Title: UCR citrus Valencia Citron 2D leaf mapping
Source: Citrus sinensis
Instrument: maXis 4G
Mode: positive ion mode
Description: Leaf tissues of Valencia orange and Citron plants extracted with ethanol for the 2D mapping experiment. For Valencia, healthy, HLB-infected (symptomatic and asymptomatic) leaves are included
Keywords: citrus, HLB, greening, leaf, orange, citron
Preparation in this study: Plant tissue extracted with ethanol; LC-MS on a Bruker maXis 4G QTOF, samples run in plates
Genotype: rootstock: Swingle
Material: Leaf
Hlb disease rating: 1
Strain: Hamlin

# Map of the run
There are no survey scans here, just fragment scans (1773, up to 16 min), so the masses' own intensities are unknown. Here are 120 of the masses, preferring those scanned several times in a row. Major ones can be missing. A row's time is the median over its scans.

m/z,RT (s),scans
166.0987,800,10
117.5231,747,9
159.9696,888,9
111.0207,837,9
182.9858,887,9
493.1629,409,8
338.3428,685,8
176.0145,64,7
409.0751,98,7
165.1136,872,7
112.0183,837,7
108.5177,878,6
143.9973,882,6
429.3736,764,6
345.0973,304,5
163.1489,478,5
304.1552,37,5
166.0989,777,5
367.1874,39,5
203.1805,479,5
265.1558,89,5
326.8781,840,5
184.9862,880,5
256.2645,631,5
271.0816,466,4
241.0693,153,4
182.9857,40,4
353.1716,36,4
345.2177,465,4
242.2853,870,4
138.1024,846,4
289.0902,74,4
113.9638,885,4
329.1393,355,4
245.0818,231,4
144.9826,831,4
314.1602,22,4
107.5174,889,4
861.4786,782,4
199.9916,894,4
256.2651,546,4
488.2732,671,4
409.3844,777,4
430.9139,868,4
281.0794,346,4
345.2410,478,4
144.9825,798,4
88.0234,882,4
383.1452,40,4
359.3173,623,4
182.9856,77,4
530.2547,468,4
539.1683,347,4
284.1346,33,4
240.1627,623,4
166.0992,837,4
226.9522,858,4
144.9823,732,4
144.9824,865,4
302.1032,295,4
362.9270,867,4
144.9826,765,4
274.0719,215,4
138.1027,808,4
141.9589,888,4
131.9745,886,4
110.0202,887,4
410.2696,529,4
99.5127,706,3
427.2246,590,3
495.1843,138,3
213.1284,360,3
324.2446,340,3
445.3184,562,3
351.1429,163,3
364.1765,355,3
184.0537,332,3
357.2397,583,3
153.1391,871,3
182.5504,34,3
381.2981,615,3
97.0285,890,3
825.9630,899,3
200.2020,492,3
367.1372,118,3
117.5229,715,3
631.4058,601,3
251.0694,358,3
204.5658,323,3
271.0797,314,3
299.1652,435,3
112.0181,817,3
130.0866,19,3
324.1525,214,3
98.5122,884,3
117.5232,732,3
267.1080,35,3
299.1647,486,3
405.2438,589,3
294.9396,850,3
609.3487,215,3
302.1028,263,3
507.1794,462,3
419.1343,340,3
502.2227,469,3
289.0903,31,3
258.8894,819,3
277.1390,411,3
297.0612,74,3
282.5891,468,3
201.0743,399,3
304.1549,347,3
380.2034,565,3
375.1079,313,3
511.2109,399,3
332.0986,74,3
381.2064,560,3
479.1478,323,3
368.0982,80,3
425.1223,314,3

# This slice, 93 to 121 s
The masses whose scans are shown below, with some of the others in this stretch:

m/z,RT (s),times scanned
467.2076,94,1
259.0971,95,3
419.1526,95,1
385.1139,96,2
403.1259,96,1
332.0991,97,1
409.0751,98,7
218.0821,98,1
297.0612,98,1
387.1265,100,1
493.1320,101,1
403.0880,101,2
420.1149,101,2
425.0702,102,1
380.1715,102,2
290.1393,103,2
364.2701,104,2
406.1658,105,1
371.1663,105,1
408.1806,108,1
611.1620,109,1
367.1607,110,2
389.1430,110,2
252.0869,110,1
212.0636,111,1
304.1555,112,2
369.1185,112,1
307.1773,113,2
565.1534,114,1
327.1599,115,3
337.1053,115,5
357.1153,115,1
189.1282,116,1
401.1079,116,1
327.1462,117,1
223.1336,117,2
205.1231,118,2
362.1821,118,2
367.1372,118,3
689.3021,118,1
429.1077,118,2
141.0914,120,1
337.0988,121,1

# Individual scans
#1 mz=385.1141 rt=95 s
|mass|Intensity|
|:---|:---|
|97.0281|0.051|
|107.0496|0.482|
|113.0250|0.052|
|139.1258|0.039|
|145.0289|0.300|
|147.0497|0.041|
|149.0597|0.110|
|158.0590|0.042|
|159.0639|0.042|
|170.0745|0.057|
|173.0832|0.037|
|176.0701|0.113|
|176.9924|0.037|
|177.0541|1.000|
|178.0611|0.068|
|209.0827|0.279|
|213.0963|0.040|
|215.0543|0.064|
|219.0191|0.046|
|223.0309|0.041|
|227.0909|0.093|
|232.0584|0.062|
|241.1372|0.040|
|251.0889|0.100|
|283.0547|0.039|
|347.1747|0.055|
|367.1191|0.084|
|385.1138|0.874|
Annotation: Best ion formula, uncertain: C17H21O10+. A better scan would help confirm this. Estimated probability 0.75.
Peaks: 385.1138 = C17H21O10+ (precursor); 251.0889 = C13H15O5+ (loss of C4H6O5); 227.0909 = C11H15O5+ (loss of C6H6O5); 215.0543 = C9H11O6+ (loss of C8H10O4); 177.0541 = C10H9O3+; 159.0639 = C7H11O4+; 149.0597 = C9H9O2+; 145.0289 = C9H5O2+; 107.0496 = C7H7O+; 97.0281 = C5H5O2+

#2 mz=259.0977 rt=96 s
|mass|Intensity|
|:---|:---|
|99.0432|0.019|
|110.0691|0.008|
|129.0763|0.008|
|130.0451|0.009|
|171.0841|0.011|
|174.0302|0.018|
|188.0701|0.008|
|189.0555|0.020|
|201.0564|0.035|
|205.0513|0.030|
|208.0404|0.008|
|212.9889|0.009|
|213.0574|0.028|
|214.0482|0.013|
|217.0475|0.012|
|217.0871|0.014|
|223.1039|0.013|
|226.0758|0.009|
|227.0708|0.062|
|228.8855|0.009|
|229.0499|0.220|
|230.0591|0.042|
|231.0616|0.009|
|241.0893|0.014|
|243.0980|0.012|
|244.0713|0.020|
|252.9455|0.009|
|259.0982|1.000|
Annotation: C15H15O4+; most likely C15H14O4 as [M+H]+. No structure assigned. Estimated probability 0.85.
Candidates for C15H14O4 [M+H]+, with the chance of each: Xanthoxyletin, COc1c2c(cc3oc(=O)ccc13)OC(C)(C)C=C2 0.24; 5-Methoxyseselin, COc1cc2c(c3oc(=O)ccc13)C=CC(C)(C)O2 0.07; not listed 0.69
Peaks: 259.0982 = C15H15O4+ (precursor); 229.0499 = C13H9O4+ (loss of C2H6); 227.0708 = C14H11O3+ (loss of CH4O); 217.0871 = C13H13O3+ (loss of C2H2O); 217.0475 = C12H9O4+ (loss of C3H6); 189.0555 = C11H9O3+ (loss of C4H6O); 99.0432 = C5H7O2+ (loss of C10H8O2)

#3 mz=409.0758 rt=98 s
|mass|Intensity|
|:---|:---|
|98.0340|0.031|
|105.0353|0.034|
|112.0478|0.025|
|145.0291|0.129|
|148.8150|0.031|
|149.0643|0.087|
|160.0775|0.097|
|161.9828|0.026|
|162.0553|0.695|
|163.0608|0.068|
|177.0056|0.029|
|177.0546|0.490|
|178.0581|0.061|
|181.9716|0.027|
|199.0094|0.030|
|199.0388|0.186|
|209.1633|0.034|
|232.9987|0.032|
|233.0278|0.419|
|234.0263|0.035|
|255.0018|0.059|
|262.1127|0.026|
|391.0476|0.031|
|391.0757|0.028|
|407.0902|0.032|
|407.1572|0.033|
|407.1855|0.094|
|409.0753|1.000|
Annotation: Best ion formula, uncertain: C16H18NaO11+. A better scan would help confirm this. Estimated probability 0.85.
Peaks: 409.0753 = C16H18NaO11+ (precursor); 199.0388 = C12H7O3+; 177.0546 = C10H9O3+; 145.0291 = C9H5O2+

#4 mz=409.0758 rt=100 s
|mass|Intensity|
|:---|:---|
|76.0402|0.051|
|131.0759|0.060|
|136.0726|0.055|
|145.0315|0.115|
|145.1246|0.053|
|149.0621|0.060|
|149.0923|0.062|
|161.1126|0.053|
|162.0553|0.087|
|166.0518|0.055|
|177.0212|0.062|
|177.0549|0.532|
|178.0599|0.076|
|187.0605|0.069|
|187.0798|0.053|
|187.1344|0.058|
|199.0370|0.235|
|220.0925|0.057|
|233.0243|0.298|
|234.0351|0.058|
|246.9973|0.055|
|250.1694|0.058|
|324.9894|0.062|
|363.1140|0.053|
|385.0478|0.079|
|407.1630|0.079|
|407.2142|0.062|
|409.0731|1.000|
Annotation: Tentatively O-Feruloylgalactaric acid, COc1cc(C=CC(=O)OC(C(=O)O)C(O)C(O)C(O)C(=O)O)ccc1O (C16H18O11, [M+Na]+). A better scan would help confirm this. Estimated probability 0.65.
Candidates for C16H18O11 [M+Na]+, with the chance of each: O-Feruloylgalactaric acid, COc1cc(C=CC(=O)OC(C(=O)O)C(O)C(O)C(O)C(=O)O)ccc1O 0.65; not listed 0.35
Peaks: 409.0731 = C16H18NaO11+ (precursor); 187.0605 = C8H11O5+; 177.0549 = C10H9O3+; 149.0923 = C8H14NaO+

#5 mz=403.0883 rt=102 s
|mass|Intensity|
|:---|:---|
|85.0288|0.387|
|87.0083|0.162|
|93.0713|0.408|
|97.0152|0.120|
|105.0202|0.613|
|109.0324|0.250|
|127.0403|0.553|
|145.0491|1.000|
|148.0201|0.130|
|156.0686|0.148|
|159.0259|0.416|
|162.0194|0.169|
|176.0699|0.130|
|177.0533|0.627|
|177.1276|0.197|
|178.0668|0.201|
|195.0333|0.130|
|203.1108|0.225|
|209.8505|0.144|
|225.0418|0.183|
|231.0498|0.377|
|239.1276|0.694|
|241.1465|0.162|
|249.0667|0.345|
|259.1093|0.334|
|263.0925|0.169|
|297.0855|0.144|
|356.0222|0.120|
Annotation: The ion is C16H19O12+. A better scan would help confirm this.

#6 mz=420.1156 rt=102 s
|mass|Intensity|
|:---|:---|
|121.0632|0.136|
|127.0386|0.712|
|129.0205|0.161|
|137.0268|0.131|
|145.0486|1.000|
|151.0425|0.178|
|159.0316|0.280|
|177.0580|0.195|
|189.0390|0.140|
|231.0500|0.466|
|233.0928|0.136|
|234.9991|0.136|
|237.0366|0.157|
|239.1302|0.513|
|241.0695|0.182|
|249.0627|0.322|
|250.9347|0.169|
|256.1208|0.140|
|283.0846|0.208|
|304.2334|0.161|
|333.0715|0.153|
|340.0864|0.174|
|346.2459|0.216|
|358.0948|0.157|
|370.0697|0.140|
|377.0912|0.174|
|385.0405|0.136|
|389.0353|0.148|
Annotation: Best ion formula, uncertain: C16H22NO12+. A better scan would help confirm this. Estimated probability 0.79.
Peaks: 340.0864 = C11H18NO11+ (loss of C5H4O); 241.0695 = C11H13O6+ (loss of C5H9NO6); 231.0500 = C9H11O7+ (loss of C7H11NO5); 189.0390 = C7H9O6+; 145.0486 = C6H9O4+; 127.0386 = C6H7O3+; 121.0632 = C8H9O+

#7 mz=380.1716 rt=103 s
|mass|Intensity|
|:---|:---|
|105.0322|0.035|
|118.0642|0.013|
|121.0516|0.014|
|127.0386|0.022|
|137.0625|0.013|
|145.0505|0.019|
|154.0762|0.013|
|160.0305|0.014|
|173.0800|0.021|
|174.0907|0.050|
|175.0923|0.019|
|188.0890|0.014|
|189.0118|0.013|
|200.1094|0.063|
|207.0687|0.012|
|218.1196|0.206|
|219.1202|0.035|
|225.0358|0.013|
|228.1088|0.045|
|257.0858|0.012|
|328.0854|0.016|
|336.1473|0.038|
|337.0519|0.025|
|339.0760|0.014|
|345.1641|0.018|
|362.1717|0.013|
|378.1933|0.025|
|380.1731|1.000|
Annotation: Best ion formula, uncertain: C19H26NO7+. A better scan would help confirm this.

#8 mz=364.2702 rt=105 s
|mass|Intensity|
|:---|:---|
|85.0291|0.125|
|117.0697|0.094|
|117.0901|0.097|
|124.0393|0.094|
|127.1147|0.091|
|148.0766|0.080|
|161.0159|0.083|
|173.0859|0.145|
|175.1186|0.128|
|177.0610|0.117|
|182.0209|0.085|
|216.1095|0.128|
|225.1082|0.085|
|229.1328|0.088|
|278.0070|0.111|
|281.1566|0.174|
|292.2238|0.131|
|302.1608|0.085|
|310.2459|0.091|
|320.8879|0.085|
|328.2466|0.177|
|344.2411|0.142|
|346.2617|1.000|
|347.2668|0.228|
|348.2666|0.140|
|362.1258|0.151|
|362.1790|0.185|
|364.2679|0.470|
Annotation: Best ion formula, uncertain: C18H38NO6+. Estimated probability 0.65.
Candidates for C18H37NO6 [M+H]+, with the chance of each: N-dodecyl-2,3,4,5,6-pentahydroxyhexanamide, CCCCCCCCCCCCNC(=O)C(O)C(O)C(O)C(O)CO 0.20; not listed 0.80
Peaks: 364.2679 = C18H38NO6+ (precursor); 346.2617 = C18H36NO5+ (loss of H2O); 328.2466 = C18H34NO4+ (loss of 2 H2O); 148.0766 = C9H10NO+; 124.0393 = C6H6NO2+; 117.0901 = C6H13O2+; 117.0697 = C9H9+; 85.0291 = C4H5O2+

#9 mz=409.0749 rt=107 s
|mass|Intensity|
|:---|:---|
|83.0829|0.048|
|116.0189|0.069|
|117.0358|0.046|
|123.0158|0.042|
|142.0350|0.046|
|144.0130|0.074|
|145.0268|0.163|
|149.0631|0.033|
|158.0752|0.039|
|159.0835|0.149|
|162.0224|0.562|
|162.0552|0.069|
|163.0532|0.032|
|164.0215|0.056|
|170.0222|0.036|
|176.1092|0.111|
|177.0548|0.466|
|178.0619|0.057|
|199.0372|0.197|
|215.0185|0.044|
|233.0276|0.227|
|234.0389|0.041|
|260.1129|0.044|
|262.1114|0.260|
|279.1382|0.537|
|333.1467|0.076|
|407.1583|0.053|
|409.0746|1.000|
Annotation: The ion is C16H18NaO11+.

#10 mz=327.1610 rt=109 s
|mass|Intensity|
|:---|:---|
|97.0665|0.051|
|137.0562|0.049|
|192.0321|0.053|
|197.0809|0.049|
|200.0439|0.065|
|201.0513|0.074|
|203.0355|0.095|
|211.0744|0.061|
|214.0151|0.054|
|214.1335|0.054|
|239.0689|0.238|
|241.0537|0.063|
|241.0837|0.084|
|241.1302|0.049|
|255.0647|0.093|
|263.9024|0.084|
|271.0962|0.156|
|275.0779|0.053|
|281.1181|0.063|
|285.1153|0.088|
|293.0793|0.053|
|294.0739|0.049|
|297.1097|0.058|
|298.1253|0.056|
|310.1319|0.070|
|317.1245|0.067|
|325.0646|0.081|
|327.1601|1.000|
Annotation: The ion is C20H23O4+. A better scan would help confirm this.

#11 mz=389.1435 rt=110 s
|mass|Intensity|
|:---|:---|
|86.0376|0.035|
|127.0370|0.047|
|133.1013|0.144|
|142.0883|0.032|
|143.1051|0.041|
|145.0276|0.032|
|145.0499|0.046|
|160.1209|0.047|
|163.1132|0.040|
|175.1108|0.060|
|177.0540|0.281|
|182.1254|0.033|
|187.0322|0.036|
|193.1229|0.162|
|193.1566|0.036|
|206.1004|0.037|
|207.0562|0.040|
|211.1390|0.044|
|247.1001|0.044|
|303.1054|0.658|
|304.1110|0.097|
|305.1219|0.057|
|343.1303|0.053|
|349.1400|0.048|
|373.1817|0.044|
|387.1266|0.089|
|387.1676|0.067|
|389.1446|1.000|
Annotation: C15H26NaO10+; most likely C15H26O10 as [M+Na]+. No structure assigned. A better scan would help confirm this. Estimated probability 0.76.
Peaks: 389.1446 = C15H26NaO10+ (precursor); 193.1566 = C11H22NaO+ (loss of C4H4O9); 193.1229 = C12H17O2+; 177.0540 = C10H9O3+; 145.0499 = C6H9O4+; 145.0276 = C9H5O2+; 143.1051 = C8H15O2+; 133.1013 = C10H13+; 127.0370 = C4H8NaO3+

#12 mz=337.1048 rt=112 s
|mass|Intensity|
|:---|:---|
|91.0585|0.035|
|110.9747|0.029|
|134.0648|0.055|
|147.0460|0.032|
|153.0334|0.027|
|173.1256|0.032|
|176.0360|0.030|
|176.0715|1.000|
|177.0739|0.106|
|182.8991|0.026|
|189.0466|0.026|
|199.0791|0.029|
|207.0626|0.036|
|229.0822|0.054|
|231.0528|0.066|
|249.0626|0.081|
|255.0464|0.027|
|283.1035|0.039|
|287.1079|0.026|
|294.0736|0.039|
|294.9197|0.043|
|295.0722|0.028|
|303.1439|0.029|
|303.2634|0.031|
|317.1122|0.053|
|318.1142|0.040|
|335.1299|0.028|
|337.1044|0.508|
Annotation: Best ion formula, uncertain: C18H18NaO5+. A better scan would help confirm this. Some main peaks are unassigned, so the spectrum may be mixed.

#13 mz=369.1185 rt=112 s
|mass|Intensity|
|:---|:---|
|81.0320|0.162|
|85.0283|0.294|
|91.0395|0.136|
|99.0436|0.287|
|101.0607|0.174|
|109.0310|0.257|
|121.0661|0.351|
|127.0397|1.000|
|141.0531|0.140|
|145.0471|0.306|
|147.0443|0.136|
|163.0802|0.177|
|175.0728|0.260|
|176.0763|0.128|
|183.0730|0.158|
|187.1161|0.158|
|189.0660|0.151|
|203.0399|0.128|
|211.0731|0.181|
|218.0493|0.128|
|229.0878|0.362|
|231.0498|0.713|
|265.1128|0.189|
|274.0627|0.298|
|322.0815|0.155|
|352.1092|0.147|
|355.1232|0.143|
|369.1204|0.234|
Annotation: Best ion formula, uncertain: C17H21O9+. A better scan would help confirm this. Some main peaks are unassigned, so the spectrum may be mixed.

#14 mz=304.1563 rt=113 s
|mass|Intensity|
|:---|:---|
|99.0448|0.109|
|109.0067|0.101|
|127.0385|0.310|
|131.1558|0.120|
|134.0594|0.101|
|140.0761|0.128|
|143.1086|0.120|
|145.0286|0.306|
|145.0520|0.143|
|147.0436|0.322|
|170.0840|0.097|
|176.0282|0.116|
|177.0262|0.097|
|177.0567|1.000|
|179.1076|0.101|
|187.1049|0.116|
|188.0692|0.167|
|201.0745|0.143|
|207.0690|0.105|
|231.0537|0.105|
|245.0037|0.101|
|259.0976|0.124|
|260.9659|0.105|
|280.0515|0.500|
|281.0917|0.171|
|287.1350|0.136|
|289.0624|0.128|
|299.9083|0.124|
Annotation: Best ion formula, uncertain: C17H22NO4+. A better scan would help confirm this. Some main peaks are unassigned, so the spectrum may be mixed.

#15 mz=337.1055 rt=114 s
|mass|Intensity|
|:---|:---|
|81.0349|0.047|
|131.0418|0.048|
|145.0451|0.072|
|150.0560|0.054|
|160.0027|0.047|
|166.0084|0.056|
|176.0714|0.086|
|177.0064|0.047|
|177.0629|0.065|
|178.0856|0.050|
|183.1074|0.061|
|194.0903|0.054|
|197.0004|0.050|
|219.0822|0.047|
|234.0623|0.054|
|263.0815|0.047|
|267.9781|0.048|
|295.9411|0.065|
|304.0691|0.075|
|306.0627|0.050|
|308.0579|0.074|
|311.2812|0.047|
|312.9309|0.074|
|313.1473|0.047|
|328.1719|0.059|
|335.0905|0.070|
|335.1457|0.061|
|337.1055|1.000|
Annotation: Best ion formula, uncertain: C18H18NaO5+. A better scan would help confirm this.

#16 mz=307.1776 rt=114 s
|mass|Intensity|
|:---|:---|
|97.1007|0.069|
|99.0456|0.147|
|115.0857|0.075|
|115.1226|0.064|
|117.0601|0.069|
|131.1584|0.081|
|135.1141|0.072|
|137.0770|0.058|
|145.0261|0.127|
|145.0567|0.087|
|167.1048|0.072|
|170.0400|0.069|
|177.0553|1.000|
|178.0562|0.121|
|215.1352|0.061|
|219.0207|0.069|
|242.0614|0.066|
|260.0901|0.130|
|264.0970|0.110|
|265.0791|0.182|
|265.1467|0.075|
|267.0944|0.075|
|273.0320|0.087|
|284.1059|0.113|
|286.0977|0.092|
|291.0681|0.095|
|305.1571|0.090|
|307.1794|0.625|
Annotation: Low-mass fragments fit 115.1226 C6H15N2+, 115.0857 C5H11N2O+, 97.1007 C7H13+.

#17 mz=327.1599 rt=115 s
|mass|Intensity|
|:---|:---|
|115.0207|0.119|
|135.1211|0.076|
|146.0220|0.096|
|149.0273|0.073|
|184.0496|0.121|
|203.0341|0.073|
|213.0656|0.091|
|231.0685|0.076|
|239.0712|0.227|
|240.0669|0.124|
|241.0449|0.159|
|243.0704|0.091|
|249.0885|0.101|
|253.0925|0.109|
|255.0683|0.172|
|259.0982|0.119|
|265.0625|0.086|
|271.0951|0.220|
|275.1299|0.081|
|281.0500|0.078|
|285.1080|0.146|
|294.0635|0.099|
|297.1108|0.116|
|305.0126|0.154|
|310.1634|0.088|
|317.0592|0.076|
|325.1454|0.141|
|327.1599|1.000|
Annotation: The ion is C20H23O4+. A better scan would help confirm this.

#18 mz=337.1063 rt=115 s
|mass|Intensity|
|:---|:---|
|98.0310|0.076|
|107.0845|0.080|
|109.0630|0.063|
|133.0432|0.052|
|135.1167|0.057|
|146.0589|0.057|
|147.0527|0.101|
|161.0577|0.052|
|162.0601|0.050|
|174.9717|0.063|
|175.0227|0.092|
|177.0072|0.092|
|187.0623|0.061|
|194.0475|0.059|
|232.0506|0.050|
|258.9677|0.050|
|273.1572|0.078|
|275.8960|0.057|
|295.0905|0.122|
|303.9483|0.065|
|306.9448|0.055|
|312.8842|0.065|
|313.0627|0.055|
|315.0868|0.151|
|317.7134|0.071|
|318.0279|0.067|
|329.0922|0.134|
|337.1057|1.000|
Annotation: Best ion formula, uncertain: C18H18NaO5+. A better scan would help confirm this.

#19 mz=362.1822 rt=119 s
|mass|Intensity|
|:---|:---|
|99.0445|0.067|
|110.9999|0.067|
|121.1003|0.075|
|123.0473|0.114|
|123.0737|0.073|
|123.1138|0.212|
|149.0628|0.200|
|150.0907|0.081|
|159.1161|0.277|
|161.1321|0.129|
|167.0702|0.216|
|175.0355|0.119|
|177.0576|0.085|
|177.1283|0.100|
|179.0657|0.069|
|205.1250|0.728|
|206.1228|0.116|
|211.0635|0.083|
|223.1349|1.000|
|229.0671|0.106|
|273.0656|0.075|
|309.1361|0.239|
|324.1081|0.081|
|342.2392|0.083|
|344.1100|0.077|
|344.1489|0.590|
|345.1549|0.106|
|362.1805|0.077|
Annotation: The ion is C16H28NO8+. A better scan would help confirm this.

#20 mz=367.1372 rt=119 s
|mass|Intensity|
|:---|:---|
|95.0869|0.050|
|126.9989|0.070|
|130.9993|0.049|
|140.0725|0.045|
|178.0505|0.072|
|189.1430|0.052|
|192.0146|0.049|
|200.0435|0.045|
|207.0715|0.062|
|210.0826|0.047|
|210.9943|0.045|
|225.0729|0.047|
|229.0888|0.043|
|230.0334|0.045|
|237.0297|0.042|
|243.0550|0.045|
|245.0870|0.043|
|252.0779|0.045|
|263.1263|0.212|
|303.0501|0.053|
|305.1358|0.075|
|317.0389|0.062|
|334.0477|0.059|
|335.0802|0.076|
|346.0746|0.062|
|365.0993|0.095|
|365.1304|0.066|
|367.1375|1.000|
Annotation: The ion is C16H24NaO8+. A better scan would help confirm this.

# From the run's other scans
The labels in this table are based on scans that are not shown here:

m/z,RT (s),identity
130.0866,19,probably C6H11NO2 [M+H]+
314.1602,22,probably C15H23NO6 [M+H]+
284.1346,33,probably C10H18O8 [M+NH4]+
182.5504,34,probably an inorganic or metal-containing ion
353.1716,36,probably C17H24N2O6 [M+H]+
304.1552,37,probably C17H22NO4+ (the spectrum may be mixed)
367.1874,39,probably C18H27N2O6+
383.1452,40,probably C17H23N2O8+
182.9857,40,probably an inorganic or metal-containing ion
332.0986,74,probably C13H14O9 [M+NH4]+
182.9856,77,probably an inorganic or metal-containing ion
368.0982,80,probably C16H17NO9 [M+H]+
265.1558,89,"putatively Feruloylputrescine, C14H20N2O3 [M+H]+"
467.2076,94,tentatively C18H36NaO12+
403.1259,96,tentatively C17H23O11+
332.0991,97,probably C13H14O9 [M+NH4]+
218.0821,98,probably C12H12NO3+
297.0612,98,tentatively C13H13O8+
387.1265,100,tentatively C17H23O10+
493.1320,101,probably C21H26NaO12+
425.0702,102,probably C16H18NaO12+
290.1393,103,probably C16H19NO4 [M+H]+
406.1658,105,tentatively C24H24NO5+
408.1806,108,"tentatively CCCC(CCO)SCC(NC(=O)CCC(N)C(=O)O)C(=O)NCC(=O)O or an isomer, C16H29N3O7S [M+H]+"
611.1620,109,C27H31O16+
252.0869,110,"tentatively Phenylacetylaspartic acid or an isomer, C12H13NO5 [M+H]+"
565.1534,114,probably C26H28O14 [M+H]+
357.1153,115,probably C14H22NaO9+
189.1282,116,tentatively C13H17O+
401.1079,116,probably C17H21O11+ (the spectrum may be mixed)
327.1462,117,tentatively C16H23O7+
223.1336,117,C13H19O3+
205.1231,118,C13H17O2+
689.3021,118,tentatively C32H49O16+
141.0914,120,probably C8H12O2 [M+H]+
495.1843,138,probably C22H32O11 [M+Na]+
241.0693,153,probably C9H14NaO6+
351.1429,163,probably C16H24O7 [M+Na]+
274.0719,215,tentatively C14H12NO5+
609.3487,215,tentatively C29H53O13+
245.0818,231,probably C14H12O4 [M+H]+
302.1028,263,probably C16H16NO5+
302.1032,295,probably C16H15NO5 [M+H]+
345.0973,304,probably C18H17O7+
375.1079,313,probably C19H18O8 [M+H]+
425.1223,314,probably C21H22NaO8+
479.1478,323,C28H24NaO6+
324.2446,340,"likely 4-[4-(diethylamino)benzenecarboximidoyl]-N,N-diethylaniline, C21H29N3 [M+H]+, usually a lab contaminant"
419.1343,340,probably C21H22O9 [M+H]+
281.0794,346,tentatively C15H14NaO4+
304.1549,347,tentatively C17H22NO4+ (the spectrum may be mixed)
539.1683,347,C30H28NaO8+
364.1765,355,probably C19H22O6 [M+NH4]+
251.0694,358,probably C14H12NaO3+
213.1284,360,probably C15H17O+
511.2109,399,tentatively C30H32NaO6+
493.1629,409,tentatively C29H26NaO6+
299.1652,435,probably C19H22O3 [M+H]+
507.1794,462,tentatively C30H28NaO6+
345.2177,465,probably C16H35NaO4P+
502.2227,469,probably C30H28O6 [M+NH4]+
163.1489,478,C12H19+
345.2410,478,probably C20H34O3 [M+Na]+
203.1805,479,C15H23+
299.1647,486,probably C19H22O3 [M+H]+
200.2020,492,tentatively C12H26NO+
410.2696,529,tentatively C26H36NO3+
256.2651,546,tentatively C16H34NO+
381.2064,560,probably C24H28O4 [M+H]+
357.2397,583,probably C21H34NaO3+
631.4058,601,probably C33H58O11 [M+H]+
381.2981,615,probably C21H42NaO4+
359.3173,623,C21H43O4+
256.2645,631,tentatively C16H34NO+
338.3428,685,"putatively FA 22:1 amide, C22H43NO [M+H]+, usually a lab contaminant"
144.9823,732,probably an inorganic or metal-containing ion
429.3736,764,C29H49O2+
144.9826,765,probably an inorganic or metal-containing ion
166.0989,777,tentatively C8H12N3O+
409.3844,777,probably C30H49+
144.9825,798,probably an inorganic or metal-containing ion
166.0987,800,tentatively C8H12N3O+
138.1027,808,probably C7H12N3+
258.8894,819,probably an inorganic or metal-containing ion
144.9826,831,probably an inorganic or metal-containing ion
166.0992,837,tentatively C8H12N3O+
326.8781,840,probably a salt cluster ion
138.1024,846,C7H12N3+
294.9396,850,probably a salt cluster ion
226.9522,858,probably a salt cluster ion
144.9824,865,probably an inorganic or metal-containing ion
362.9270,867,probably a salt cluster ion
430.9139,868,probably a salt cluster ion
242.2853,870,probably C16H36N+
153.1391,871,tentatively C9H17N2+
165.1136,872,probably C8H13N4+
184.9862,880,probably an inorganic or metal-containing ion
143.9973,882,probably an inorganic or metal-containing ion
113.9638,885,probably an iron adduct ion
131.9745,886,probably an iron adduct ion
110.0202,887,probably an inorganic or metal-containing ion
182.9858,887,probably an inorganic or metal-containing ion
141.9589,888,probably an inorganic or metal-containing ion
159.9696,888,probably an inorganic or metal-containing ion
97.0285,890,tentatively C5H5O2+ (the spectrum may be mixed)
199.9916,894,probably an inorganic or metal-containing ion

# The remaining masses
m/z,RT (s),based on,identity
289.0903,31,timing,probably [M+Na]+ of the molecule that gives 284.1346 (C10H18O8)
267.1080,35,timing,probably [M+H]+ of the molecule that gives 284.1346 (C10H18O8)
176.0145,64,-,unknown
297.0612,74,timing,probably [M+H-H2O]+ of the molecule that gives 332.0986 (C13H14O9)
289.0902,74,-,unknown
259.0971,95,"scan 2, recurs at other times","probably C15H14O4 [M+H]+ (perhaps background, or a peak's tail)"
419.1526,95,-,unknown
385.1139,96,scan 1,tentatively C17H21O10+
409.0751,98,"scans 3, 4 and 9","tentatively O-Feruloylgalactaric acid, C16H18O11 [M+Na]+"
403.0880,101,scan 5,probably C16H19O12+
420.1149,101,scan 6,tentatively C16H22NO12+
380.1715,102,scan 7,tentatively C19H26NO7+
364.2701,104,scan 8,tentatively C18H38NO6+
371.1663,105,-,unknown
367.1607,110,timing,probably [M+H]+ of the molecule that gives 389.1430 (C15H26O10)
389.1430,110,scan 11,probably C15H26O10 [M+Na]+
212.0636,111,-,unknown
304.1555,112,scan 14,tentatively C17H22NO4+ (the spectrum may be mixed)
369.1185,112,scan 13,tentatively C17H21O9+ (the spectrum may be mixed)
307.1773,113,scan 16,unknown
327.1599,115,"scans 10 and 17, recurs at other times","probably C20H23O4+ (perhaps background, or a peak's tail)"
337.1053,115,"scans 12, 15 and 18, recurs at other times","tentatively C18H18NaO5+ (the spectrum may be mixed) (perhaps background, or a peak's tail)"
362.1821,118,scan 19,probably C16H28NO8+
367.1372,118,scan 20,probably C16H24NaO8+
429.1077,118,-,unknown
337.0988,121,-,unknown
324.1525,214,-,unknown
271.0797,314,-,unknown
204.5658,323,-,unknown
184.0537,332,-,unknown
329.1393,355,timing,probably [M+H-H2O]+ of the molecule that gives 364.1765 (C19H22O6)
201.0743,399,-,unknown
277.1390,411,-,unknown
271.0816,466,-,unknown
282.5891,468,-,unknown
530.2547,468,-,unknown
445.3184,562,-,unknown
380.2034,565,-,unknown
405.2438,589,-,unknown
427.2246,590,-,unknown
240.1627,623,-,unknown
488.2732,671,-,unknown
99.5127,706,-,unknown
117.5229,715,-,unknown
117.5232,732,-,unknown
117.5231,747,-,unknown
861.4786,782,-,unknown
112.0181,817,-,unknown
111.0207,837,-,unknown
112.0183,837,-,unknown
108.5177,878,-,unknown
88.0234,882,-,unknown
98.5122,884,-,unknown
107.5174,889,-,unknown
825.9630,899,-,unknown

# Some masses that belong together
- At 33 s, 3 masses probably come from one molecule, C10H18O8: 284.1346 [M+NH4]+, 267.1080 [M+H]+ and 289.0903 [M+Na]+.
- At 74 s, 2 masses probably come from one molecule, C13H14O9: 332.0986 [M+NH4]+ and 297.0612 [M+H-H2O]+.
- At 110 s, 2 masses probably come from one molecule, C15H26O10: 389.1430 [M+Na]+ and 367.1607 [M+H]+.
- At 355 s, 2 masses probably come from one molecule, C19H22O6: 364.1765 [M+NH4]+ and 329.1393 [M+H-H2O]+.